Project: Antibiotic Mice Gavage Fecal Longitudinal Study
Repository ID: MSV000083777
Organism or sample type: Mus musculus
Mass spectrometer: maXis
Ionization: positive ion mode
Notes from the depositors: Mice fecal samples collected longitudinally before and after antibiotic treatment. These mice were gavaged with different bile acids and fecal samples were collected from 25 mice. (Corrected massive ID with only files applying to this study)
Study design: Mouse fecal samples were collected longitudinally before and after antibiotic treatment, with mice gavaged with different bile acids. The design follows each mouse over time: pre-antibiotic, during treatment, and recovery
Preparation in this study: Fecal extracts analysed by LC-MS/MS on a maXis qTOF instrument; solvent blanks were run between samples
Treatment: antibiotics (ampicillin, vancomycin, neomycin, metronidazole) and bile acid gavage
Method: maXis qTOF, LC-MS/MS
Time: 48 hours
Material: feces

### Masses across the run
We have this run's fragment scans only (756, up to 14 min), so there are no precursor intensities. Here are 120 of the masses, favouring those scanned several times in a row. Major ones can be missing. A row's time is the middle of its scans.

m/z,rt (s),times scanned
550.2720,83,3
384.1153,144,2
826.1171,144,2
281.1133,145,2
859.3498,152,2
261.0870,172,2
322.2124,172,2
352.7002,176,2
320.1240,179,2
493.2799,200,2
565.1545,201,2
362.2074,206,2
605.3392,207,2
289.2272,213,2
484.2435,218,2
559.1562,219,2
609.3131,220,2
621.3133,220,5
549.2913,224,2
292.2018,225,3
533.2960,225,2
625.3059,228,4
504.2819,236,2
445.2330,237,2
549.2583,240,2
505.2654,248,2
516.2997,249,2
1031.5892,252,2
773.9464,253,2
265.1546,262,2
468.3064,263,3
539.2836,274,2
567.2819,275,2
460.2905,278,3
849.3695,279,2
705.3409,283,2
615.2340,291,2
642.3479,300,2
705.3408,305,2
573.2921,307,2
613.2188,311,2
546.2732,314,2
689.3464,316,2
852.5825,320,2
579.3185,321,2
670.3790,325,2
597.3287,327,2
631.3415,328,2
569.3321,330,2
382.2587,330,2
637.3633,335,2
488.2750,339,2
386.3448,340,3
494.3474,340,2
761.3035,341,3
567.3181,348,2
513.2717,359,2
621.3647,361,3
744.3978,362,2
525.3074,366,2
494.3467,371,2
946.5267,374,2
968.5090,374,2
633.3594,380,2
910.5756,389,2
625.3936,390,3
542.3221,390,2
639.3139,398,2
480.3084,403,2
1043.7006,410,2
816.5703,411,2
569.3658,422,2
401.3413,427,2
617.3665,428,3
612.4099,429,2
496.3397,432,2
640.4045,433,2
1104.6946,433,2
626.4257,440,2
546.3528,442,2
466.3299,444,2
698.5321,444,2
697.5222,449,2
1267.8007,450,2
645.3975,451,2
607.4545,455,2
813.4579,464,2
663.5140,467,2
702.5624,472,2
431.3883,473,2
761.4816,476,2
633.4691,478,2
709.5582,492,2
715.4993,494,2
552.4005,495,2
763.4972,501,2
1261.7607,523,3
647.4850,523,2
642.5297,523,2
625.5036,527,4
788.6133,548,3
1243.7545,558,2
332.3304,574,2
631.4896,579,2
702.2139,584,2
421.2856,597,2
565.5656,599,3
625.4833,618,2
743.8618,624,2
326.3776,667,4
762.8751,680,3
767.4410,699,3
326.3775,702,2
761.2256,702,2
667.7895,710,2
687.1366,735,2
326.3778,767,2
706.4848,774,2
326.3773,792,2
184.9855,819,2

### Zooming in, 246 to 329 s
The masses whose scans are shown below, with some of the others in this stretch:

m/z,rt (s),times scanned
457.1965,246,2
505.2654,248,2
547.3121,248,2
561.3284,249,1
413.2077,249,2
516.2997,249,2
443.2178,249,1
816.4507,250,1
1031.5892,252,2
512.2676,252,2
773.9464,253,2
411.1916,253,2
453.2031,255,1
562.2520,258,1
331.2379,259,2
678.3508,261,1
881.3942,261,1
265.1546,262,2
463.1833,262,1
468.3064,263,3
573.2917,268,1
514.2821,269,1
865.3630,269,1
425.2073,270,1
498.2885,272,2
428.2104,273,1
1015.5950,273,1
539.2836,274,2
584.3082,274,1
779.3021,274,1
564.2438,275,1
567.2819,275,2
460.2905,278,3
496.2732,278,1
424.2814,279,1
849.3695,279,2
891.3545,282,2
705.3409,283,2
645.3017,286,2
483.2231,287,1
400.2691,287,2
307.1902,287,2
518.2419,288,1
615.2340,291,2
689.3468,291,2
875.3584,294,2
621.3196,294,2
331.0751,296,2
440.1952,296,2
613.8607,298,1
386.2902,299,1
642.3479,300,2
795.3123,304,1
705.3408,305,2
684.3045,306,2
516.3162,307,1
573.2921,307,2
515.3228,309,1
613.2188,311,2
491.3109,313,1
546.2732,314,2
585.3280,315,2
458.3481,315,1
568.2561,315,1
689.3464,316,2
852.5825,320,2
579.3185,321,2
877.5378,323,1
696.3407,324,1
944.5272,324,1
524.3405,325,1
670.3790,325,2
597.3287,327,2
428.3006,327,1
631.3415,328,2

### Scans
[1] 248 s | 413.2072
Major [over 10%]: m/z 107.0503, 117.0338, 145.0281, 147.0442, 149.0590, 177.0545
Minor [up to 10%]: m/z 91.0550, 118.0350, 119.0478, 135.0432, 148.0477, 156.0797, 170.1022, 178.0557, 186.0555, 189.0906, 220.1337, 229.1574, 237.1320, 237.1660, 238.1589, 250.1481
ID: C23H29N2O5+; most likely C23H28N2O5 as [M+H]+. No structure assigned. (p = 0.83). Class: Cinnamic acids and derivatives.
Peak formulas, by exact mass:
  238.1589 C17H20N+
  220.1337 C13H18NO2+
  177.0545 C10H9O3+
  149.0590 C9H9O2+
  147.0442 C9H7O2+
  145.0281 C9H5O2+
  135.0432 C8H7O2+
  117.0338 C8H5O+
Possible structures for C23H28N2O5 [M+H]+ (probability):
  COc1cc(C=CC(=O)NCCCCNC(=O)CCc2ccc(O)cc2)ccc1O (in silico) (0.15)
  COc1cc(C=CC(=O)N(CCCCN)C(=O)CCc2ccc(O)cc2)ccc1O (in silico) (0.03)
  not listed (0.82)

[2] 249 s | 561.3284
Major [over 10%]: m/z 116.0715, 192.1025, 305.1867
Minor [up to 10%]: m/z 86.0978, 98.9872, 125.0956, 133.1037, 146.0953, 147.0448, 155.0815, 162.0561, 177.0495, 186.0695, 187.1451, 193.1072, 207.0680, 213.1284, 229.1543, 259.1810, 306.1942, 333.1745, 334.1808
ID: Ion formula probably C29H45N4O7+. (p = 0.62).
Peak formulas, by exact mass:
  305.1867 C17H25N2O3+
  229.1543 C11H21N2O3+
  213.1284 C15H17O+
  192.1025 C11H14NO2+
  155.0815 C7H11N2O2+
  116.0715 C5H10NO2+

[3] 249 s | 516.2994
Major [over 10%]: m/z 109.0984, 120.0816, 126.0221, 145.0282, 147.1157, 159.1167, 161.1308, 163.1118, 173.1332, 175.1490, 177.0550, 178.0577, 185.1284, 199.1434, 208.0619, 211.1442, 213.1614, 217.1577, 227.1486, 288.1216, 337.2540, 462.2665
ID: Likely taurohyocholic acid, CC(CCC(=O)NCCS(=O)(=O)O)C1CCC2C3C(O)C(O)C4CC(O)CCC4(C)C3CCC12C or a close isomer (C26H45NO7S, [M+H]+). (p = 0.76). Class: Steroids and steroid derivatives.
Peak formulas, by exact mass:
  462.2665 C26H40NO4S+ (loss of 3 H2O)
  337.2540 C24H33O+
  288.1216 C13H20O7+•
  217.1577 C15H21O+
  177.0550 C10H9O3+
  175.1490 C13H19+
  173.1332 C13H17+
  163.1118 C11H15O+
  159.1167 C12H15+
  145.0282 C9H5O2+
  126.0221 C2H8NO3S+
  120.0816 C8H10N+
Possible structures for C26H45NO7S [M+H]+ (probability):
  taurohyocholic acid, CC(CCC(=O)NCCS(=O)(=O)O)C1CCC2C3C(O)C(O)C4CC(O)CCC4(C)C3CCC12C (0.34)
  CC(CCC(=O)NCCS(=O)(=O)O)C1CCC2C3(O)CCC4CC(O)CCC4(C)C3CC(O)C12C (0.15)
  not listed (0.51)

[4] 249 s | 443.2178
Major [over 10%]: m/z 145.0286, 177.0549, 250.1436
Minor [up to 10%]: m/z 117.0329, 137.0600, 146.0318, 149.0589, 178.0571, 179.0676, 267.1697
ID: Composition C24H31N2O6+; not identified further. (p = 0.95). Class: Cinnamic acids and derivatives.
Peak formulas, by exact mass:
  267.1697 C14H23N2O3+
  250.1436 C14H20NO3+
  177.0549 C10H9O3+
  149.0589 C9H9O2+
  145.0286 C9H5O2+
  137.0600 C8H9O2+
  117.0329 C8H5O+

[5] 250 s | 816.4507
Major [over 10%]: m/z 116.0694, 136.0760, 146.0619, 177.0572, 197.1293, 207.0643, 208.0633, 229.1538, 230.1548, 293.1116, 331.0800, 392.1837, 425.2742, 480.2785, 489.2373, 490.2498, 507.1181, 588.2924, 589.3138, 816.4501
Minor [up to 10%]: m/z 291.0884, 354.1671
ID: By mass alone: 136.0760 C8H10NO+.

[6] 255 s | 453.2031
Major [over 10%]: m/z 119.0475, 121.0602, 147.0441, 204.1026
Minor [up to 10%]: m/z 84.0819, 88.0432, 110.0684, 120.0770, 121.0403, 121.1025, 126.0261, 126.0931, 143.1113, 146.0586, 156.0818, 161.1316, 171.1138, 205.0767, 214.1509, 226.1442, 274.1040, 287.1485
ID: Ion formula probably C25H29N2O6+. (p = 0.53).
Peak formulas, by exact mass:
  287.1485 C14H23O6+
  226.1442 C12H20NO3+
  205.0767 C14H9N2+
  204.1026 C12H14NO2+
  161.1316 C12H17+
  147.0441 C9H7O2+
  121.0602 C3H9N2O3+
  121.0403 C6H5N2O+

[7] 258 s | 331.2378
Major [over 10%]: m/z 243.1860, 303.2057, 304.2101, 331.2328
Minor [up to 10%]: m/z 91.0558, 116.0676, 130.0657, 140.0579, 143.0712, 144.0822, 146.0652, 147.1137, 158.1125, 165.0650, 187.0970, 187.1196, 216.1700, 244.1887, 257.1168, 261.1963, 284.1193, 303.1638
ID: C20H31N2O2+; most likely C20H30N2O2 as [M+H]+. No structure assigned. (p = 0.73).
Peak formulas, by exact mass:
  303.2057 C18H27N2O2+ (loss of C2H4)
  243.1860 C16H23N2+ (loss of C4H8O2)
  165.0650 C8H9N2O2+
  130.0657 C9H8N+

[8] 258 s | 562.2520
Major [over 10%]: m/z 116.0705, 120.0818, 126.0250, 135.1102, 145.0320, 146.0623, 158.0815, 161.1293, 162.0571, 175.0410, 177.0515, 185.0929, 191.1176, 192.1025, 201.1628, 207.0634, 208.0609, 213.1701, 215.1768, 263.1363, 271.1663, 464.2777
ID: Ion formula probably C26H36N5O9+. The call may need more than this one scan. (p = 0.64).
Peak formulas, by exact mass:
  271.1663 C13H23N2O4+
  213.1701 C10H21N4O+
  207.0634 C9H9N3O3+•
  201.1628 C15H21+
  192.1025 C11H14NO2+
  191.1176 C11H15N2O+
  185.0929 C8H13N2O3+
  177.0515 C5H9N2O5+
  161.1293 C7H17N2O2+
  158.0815 C7H12NO3+
  116.0705 C5H10NO2+

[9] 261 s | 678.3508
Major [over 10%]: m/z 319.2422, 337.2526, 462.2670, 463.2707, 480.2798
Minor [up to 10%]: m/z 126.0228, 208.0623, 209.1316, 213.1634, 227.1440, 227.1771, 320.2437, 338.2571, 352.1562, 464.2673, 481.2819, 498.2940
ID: C32H56NO12S+; most likely C32H55NO12S as [M+H]+. No structure assigned. (p = 0.95). Class: Steroids and steroid derivatives.
Peak formulas, by exact mass:
  464.2673 C22H42NO7S+
  337.2526 C24H33O+
  319.2422 C24H31+
  227.1440 C16H19O+
  126.0228 C2H8NO3S+
Possible structures for C32H55NO12S [M+H]+ (probability):
  CC(CCC(=O)NCCS(=O)(=O)O)C1CCC2C3C(O)CC4CC(OC5OC(CO)C(O)C(O)C5O)CCC4(C)C3CC(O)C12C (0.43)
  not listed (0.57)

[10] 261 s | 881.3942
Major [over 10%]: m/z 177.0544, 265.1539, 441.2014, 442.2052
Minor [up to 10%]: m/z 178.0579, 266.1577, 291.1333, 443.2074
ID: Composition C48H57N4O12+; not identified further. (p = 0.97).
Peak formulas, by exact mass:
  441.2014 C24H29N2O6+
  291.1333 C15H19N2O4+
  265.1539 C14H21N2O3+
  177.0544 C10H9O3+

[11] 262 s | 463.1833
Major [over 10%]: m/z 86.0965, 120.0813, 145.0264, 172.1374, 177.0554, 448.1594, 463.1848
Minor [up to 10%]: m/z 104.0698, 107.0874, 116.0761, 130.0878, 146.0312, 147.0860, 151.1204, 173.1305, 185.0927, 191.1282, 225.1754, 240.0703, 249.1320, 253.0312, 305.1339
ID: Tentatively Diferuloyl putrescine, COc1cc(C=CC(=O)NCCCCNC(=O)C=Cc2ccc(O)c(OC)c2)ccc1O (C24H28N2O6, [M+Na]+). Another ion of the same compound would help confirm this. (p = 0.61).
Peak formulas, by exact mass:
  463.1848 C24H28N2NaO6+ precursor
  448.1594 C23H25N2NaO6+•
  249.1320 C11H21O6+
  191.1282 C9H19O4+
  177.0554 C10H9O3+
  151.1204 C7H16N2Na+
  145.0264 C7H6NaO2+
  120.0813 C8H10N+
  104.0698 C4H10NO2+
  86.0965 C5H12N+

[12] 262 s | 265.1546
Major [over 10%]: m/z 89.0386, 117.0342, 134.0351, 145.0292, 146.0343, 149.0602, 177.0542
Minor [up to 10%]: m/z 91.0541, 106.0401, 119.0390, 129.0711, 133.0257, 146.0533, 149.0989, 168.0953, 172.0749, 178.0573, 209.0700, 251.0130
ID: [M+H]+ of C14H20N2O3: Feruloylputrescine, COc1cc(C=CC(=O)NCCCCN)ccc1O, or an isomer much like it. (p = 0.94). Class: Cinnamic acids and derivatives.
Peak formulas, by exact mass:
  177.0542 C10H9O3+ (loss of C4H12N2)
  172.0749 C11H10NO+
  149.0602 C9H9O2+
  145.0292 C9H5O2+
  117.0342 C8H5O+
  91.0541 C7H7+
  89.0386 C7H5+
Possible structures for C14H20N2O3 [M+H]+ (probability):
  Feruloylputrescine, COc1cc(C=CC(=O)NCCCCN)ccc1O (0.46)
  not listed (0.54)

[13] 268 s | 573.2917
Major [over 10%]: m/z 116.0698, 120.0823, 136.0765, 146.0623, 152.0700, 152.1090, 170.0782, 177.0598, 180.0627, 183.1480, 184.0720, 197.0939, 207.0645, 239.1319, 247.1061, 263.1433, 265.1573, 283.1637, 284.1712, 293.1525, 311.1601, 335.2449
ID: By mass alone: 136.0765 C8H10NO+, 116.0698 C5H10NO2+.

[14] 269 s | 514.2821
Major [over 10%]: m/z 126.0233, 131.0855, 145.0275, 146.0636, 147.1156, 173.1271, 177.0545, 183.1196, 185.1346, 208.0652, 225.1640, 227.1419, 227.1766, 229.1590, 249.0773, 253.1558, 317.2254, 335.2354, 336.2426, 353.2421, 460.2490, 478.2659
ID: C26H44NO7S+; most likely C26H43NO7S as [M+H]+. No structure assigned. (p = 0.78). Class: Steroids and steroid derivatives.
Peak formulas, by exact mass:
  460.2490 C23H40O7S+•
  335.2354 C24H31O+
  317.2254 C24H29+
  249.0773 C16H11NO2+•
  229.1590 C16H21O+
  227.1419 C16H19O+
  225.1640 C17H21+
  183.1196 C11H19S+
  177.0545 C10H9O3+
  146.0636 C6H12NOS+
  145.0275 C9H5O2+
  131.0855 C10H11+
Possible structures for C26H43NO7S [M+H]+ (probability):
  7-oxo-taurodeoxycholate, CC(CCC(=O)NCCS(=O)(=O)O)C1CCC2C3C(=O)CC4CC(O)CCC4(C)C3CC(O)C12C (0.41)
  CC(CCC(=O)NCCS(=O)(=O)O)C1CCC23C4C(CC(O)C12C)C1(C)CCC(O)CC1CC43O (0.03)
  not listed (0.56)

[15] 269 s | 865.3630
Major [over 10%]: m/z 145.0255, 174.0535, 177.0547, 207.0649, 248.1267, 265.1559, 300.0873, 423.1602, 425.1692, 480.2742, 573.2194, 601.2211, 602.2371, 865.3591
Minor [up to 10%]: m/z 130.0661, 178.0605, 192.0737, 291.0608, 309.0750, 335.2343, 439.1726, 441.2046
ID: C47H53N4O12+; most likely C47H52N4O12 as [M+H]+. No structure assigned. A better scan would help confirm this. (p = 0.82).
Peak formulas, by exact mass:
  865.3591 C47H53N4O12+ precursor
  573.2194 C27H33N4O10+
  480.2742 C29H38NO5+
  425.1692 C23H25N2O6+
  335.2343 C19H31N2O3+
  309.0750 C18H13O5+
  300.0873 C16H14NO5+
  291.0608 C13H11N2O6+
  265.1559 C14H21N2O3+
  207.0649 C11H11O4+
  177.0547 C10H9O3+
  174.0535 C8H6N4O+•

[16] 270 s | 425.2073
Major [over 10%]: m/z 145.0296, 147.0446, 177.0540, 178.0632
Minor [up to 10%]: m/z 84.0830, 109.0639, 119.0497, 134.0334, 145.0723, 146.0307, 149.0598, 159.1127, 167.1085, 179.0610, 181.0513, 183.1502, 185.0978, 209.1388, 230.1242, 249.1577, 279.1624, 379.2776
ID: C24H29N2O5+; most likely C24H28N2O5 as [M+H]+. No structure assigned. (p = 0.92).
Peak formulas, by exact mass:
  178.0632 C10H10O3+•
  177.0540 C10H9O3+
  159.1127 C7H15N2O2+
  149.0598 C9H9O2+
  147.0446 C9H7O2+
  119.0497 C8H7O+
  109.0639 C7H9O+

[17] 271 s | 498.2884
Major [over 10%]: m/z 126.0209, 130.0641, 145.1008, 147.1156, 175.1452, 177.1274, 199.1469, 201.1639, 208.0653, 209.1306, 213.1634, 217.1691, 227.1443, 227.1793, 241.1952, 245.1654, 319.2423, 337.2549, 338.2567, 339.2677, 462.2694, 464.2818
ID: Likely Taurocholic acid, CC(CCC(=O)NCCS(=O)(=O)O)C1CCC2C3C(O)CC4CC(O)CCC4(C)C3CC(O)C12C or a close isomer (C26H45NO7S, [M+H-H2O]+). (p = 0.74). Class: Steroids and steroid derivatives.
Peak formulas, by exact mass:
  462.2694 C26H40NO4S+ (loss of 2 H2O)
  339.2677 C24H35O+
  337.2549 C21H37OS+
  319.2423 C24H31+
  241.1952 C18H25+
  227.1793 C17H23+
  213.1634 C16H21+
  201.1639 C15H21+
  177.1274 C12H17O+
  145.1008 C11H13+
  130.0641 C9H8N+
  126.0209 C2H8NO3S+

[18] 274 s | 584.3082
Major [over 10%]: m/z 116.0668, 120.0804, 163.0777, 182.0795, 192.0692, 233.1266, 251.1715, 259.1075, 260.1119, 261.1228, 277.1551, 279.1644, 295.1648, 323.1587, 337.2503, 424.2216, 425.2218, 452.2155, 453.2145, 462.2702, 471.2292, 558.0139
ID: By mass alone: 120.0804 C8H10N+. Commonly read as 120.0804 (phenylalanine immonium), though other structures fit.

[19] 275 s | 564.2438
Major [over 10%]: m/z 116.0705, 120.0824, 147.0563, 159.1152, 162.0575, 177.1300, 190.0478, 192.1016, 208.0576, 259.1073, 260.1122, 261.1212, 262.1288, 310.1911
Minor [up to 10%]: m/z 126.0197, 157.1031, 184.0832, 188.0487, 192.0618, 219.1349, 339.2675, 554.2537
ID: By mass alone: 116.0705 C5H10NO2+.

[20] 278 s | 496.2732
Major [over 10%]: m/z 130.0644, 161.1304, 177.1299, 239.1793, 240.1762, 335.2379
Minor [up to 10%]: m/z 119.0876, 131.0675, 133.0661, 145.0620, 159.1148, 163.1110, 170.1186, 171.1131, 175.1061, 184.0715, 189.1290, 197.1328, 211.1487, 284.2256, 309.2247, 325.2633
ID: Composition C26H42NO6S+; not identified further. (p = 0.96). Class: Steroids and steroid derivatives. A better scan would help confirm this.
Peak formulas, by exact mass:
  335.2379 C24H31O+
  309.2247 C19H33OS+
  239.1793 C18H23+
  211.1487 C16H19+
  197.1328 C15H17+
  177.1299 C9H21OS+
  163.1110 C11H15O+
  130.0644 C9H8N+

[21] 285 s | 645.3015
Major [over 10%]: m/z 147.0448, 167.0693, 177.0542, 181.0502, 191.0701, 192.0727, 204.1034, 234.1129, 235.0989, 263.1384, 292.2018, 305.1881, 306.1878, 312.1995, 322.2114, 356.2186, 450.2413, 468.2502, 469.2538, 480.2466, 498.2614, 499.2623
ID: Unknown.

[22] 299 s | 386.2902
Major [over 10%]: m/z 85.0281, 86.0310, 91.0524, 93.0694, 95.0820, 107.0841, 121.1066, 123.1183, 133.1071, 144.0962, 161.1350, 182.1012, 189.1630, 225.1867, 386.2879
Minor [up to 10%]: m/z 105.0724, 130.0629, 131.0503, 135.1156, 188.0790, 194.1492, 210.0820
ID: Ion formula probably C21H40NO5+.

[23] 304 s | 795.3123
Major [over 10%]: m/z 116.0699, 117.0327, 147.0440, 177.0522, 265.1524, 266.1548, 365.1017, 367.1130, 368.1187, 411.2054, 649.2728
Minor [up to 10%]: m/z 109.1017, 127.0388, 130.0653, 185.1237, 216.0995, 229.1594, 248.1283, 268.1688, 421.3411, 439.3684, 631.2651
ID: Ion formula probably C44H47N2O12+. A better scan would help confirm this. (p = 0.69).
Peak formulas, by exact mass:
  631.2651 C35H39N2O9+
  411.2054 C27H27N2O2+
  368.1187 C13H22NO11+
  365.1017 C21H17O6+
  268.1688 C18H22NO+
  248.1283 C14H18NO3+
  229.1594 C16H21O+
  147.0440 C9H7O2+
  130.0653 C9H8N+
  127.0388 C6H7O3+
  117.0327 C8H5O+
  116.0699 C5H10NO2+
  109.1017 C8H13+

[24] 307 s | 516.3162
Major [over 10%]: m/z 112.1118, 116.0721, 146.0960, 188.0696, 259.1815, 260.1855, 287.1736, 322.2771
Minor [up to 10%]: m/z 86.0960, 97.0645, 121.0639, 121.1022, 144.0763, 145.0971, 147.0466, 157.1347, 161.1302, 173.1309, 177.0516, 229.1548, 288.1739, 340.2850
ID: By mass alone: 146.0960 C10H12N+, 145.0971 C6H13N2O2+, 144.0763 C5H10N3O2+, 112.1118 C7H14N+, 86.0960 C5H12N+.

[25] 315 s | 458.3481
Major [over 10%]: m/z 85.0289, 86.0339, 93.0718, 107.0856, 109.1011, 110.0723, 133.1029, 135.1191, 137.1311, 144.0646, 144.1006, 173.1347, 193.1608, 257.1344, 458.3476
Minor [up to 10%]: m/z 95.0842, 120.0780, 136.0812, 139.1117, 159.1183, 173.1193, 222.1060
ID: [M+H]+ of CAR 18:1;O2, C25H47NO6 (rule-based lipid annotation).
Peak formulas, by exact mass:
  458.3476 C25H48NO6+ precursor
  173.1193 C12H15N+•
  144.0646 C6H10NO3+
  139.1117 C9H15O+
  109.1011 C8H13+
  107.0856 C8H11+
  85.0289 C4H5O2+

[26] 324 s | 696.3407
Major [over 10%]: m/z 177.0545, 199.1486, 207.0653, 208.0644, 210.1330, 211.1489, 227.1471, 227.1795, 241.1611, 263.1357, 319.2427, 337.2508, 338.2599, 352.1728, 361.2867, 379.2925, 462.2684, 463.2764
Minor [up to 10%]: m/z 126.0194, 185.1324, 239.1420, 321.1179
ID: By mass alone: 126.0194 C5H4NO3+.

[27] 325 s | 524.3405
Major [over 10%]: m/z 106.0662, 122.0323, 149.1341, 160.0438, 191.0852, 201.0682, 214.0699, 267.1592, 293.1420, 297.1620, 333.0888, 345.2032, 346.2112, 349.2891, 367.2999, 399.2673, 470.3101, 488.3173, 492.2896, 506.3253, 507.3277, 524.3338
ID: Neutral losses: 3 H2O to 470.3101.

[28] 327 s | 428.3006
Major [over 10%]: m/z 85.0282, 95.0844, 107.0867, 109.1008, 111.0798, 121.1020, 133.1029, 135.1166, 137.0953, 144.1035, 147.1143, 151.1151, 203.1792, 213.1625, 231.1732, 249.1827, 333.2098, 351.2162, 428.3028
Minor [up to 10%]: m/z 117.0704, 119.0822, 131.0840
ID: Composition C23H42NO6+; not identified further. (p = 0.97). Class: Fatty Acyls. A better scan would help confirm this.
Peak formulas, by exact mass:
  428.3028 C23H42NO6+ precursor
  351.2162 C20H31O5+
  231.1732 C16H23O+
  203.1792 C15H23+
  137.0953 C9H13O+
  135.1166 C10H15+
  121.1020 C9H13+
  117.0704 C9H9+
  111.0798 C7H11O+
  109.1008 C8H13+
  85.0282 C4H5O2+

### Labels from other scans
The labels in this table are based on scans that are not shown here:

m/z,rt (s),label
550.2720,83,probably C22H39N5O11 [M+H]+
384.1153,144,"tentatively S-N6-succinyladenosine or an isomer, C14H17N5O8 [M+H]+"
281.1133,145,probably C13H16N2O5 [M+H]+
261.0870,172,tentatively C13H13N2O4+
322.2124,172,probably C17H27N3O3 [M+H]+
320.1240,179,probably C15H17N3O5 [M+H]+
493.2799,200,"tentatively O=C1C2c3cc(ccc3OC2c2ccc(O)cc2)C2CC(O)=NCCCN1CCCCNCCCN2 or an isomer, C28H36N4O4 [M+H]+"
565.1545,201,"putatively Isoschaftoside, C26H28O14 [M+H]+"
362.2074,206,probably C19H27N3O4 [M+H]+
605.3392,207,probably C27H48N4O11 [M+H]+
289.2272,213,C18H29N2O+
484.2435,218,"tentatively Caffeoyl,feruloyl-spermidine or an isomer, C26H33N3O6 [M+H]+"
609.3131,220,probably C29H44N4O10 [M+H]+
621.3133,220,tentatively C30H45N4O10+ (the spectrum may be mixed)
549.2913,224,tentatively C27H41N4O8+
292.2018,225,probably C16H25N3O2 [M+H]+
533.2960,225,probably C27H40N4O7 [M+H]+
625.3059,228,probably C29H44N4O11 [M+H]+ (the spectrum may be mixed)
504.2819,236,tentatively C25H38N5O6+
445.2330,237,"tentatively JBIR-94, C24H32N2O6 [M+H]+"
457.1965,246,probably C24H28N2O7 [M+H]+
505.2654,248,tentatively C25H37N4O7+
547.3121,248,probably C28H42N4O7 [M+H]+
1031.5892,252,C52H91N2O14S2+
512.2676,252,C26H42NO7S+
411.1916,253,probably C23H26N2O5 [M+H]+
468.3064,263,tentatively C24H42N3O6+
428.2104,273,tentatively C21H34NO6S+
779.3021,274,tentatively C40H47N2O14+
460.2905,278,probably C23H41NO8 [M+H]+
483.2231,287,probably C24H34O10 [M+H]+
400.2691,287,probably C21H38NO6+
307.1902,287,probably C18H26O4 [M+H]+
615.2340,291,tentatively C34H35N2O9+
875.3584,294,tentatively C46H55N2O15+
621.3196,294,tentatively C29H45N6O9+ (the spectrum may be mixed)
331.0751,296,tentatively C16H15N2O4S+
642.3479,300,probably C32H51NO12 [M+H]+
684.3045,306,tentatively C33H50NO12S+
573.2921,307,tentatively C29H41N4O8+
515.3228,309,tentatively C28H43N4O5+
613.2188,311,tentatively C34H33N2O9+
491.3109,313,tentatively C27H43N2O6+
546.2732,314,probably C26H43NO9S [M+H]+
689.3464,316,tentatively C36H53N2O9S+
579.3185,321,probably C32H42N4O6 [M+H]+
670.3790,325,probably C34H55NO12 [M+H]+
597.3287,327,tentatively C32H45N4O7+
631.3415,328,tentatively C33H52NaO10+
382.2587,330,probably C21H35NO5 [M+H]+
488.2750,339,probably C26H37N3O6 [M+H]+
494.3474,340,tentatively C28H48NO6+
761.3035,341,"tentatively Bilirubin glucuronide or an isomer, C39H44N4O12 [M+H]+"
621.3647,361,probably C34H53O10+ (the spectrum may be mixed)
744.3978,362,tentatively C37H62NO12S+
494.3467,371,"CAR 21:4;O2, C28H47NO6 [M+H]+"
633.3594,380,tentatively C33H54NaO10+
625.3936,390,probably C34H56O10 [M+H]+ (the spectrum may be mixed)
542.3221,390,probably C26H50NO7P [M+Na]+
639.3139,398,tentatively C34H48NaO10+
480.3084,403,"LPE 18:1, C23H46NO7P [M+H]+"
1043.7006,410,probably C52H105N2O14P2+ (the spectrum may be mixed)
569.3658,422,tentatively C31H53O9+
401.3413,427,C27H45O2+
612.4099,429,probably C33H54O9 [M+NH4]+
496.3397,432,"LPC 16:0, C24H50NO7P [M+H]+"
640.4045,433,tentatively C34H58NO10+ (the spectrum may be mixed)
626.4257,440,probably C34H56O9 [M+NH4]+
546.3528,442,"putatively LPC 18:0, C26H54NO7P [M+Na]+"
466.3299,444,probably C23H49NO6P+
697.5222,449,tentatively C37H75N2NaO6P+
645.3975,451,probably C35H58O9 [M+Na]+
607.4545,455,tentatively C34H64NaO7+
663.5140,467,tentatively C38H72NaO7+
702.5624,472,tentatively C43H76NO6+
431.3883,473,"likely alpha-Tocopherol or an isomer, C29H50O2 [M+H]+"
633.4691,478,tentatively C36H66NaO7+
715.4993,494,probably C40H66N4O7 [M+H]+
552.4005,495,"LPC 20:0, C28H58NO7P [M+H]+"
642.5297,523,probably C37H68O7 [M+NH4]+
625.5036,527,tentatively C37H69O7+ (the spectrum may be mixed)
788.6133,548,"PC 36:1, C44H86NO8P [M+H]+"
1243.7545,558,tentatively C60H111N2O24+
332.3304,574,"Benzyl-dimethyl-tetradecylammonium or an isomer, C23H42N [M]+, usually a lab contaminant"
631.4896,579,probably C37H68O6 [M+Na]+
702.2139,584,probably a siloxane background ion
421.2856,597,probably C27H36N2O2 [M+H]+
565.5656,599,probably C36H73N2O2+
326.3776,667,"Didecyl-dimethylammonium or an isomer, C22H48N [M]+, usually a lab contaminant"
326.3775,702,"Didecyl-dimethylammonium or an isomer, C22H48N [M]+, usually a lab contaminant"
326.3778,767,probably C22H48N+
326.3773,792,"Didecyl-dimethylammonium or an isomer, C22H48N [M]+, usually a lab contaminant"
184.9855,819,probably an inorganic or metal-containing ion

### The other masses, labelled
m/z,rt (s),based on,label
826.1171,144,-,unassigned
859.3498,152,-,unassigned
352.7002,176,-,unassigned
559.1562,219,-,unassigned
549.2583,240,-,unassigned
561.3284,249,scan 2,tentatively C29H45N4O7+
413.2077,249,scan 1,probably C23H28N2O5 [M+H]+
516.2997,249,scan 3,"likely taurohyocholic acid or an isomer, C26H45NO7S [M+H]+"
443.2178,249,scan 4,C24H31N2O6+
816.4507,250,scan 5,unassigned
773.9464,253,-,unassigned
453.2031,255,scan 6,tentatively C25H29N2O6+
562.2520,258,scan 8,tentatively C26H36N5O9+
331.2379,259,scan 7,probably C20H30N2O2 [M+H]+
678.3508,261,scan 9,probably C32H55NO12S [M+H]+
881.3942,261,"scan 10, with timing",probably [2M+H]+ of the molecule that gives 463.1833 (tentatively Diferuloyl putrescine)
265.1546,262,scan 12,"Feruloylputrescine or an isomer, C14H20N2O3 [M+H]+"
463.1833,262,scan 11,"tentatively Diferuloyl putrescine, C24H28N2O6 [M+Na]+"
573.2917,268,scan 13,unassigned
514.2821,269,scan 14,probably C26H43NO7S [M+H]+
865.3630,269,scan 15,probably C47H52N4O12 [M+H]+
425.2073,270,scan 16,probably C24H28N2O5 [M+H]+
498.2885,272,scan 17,"likely Taurocholic acid or an isomer, C26H45NO7S [M+H-H2O]+"
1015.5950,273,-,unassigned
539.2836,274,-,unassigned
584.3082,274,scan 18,unassigned
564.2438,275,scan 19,unassigned
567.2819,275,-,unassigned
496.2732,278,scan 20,probably C26H42NO6S+
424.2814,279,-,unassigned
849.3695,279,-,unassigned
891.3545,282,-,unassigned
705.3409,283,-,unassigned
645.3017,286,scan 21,unassigned
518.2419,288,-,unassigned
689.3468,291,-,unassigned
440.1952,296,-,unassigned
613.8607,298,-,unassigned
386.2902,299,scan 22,tentatively C21H40NO5+
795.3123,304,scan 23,tentatively C44H47N2O12+
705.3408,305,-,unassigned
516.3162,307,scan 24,unassigned
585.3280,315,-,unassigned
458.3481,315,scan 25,"CAR 18:1;O2, C25H47NO6 [M+H]+"
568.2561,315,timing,probably [M+Na]+ of the molecule that gives 546.2732 (C26H43NO9S)
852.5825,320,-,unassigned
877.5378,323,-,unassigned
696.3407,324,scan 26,unassigned
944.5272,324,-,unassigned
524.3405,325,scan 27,unassigned
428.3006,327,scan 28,probably C23H42NO6+
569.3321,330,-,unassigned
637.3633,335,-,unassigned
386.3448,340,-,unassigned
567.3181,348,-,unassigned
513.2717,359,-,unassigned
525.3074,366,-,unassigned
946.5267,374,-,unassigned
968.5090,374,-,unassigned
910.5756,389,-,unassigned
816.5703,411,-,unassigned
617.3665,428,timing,probably [M+Na]+ of the molecule that gives 612.4099 (C33H54O9)
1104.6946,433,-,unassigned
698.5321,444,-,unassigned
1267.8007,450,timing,probably [2M+Na]+ of the molecule that gives 645.3975 (C35H58O9)
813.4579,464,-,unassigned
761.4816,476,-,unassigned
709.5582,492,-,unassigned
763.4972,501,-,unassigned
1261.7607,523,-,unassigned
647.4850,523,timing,probably [M+Na]+ of the molecule that gives 642.5297 (C37H68O7)
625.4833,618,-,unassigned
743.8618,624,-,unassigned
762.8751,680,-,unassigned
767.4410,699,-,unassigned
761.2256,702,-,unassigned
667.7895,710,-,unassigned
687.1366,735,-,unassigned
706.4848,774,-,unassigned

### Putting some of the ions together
- At 262 s, 2 masses probably come from one molecule, tentatively Diferuloyl putrescine (C24H28N2O6): 463.1833 [M+Na]+ and 881.3942 [2M+H]+.
- At 314 s, 2 masses probably come from one molecule, C26H43NO9S: 546.2732 [M+H]+ and 568.2561 [M+Na]+.
- At 429 s, 2 masses probably come from one molecule, C33H54O9: 612.4099 [M+NH4]+ and 617.3665 [M+Na]+.
- At 451 s, 2 masses probably come from one molecule, C35H58O9: 645.3975 [M+Na]+ and 1267.8007 [2M+Na]+.
- At 523 s, 2 masses probably come from one molecule, C37H68O7: 642.5297 [M+NH4]+ and 647.4850 [M+Na]+.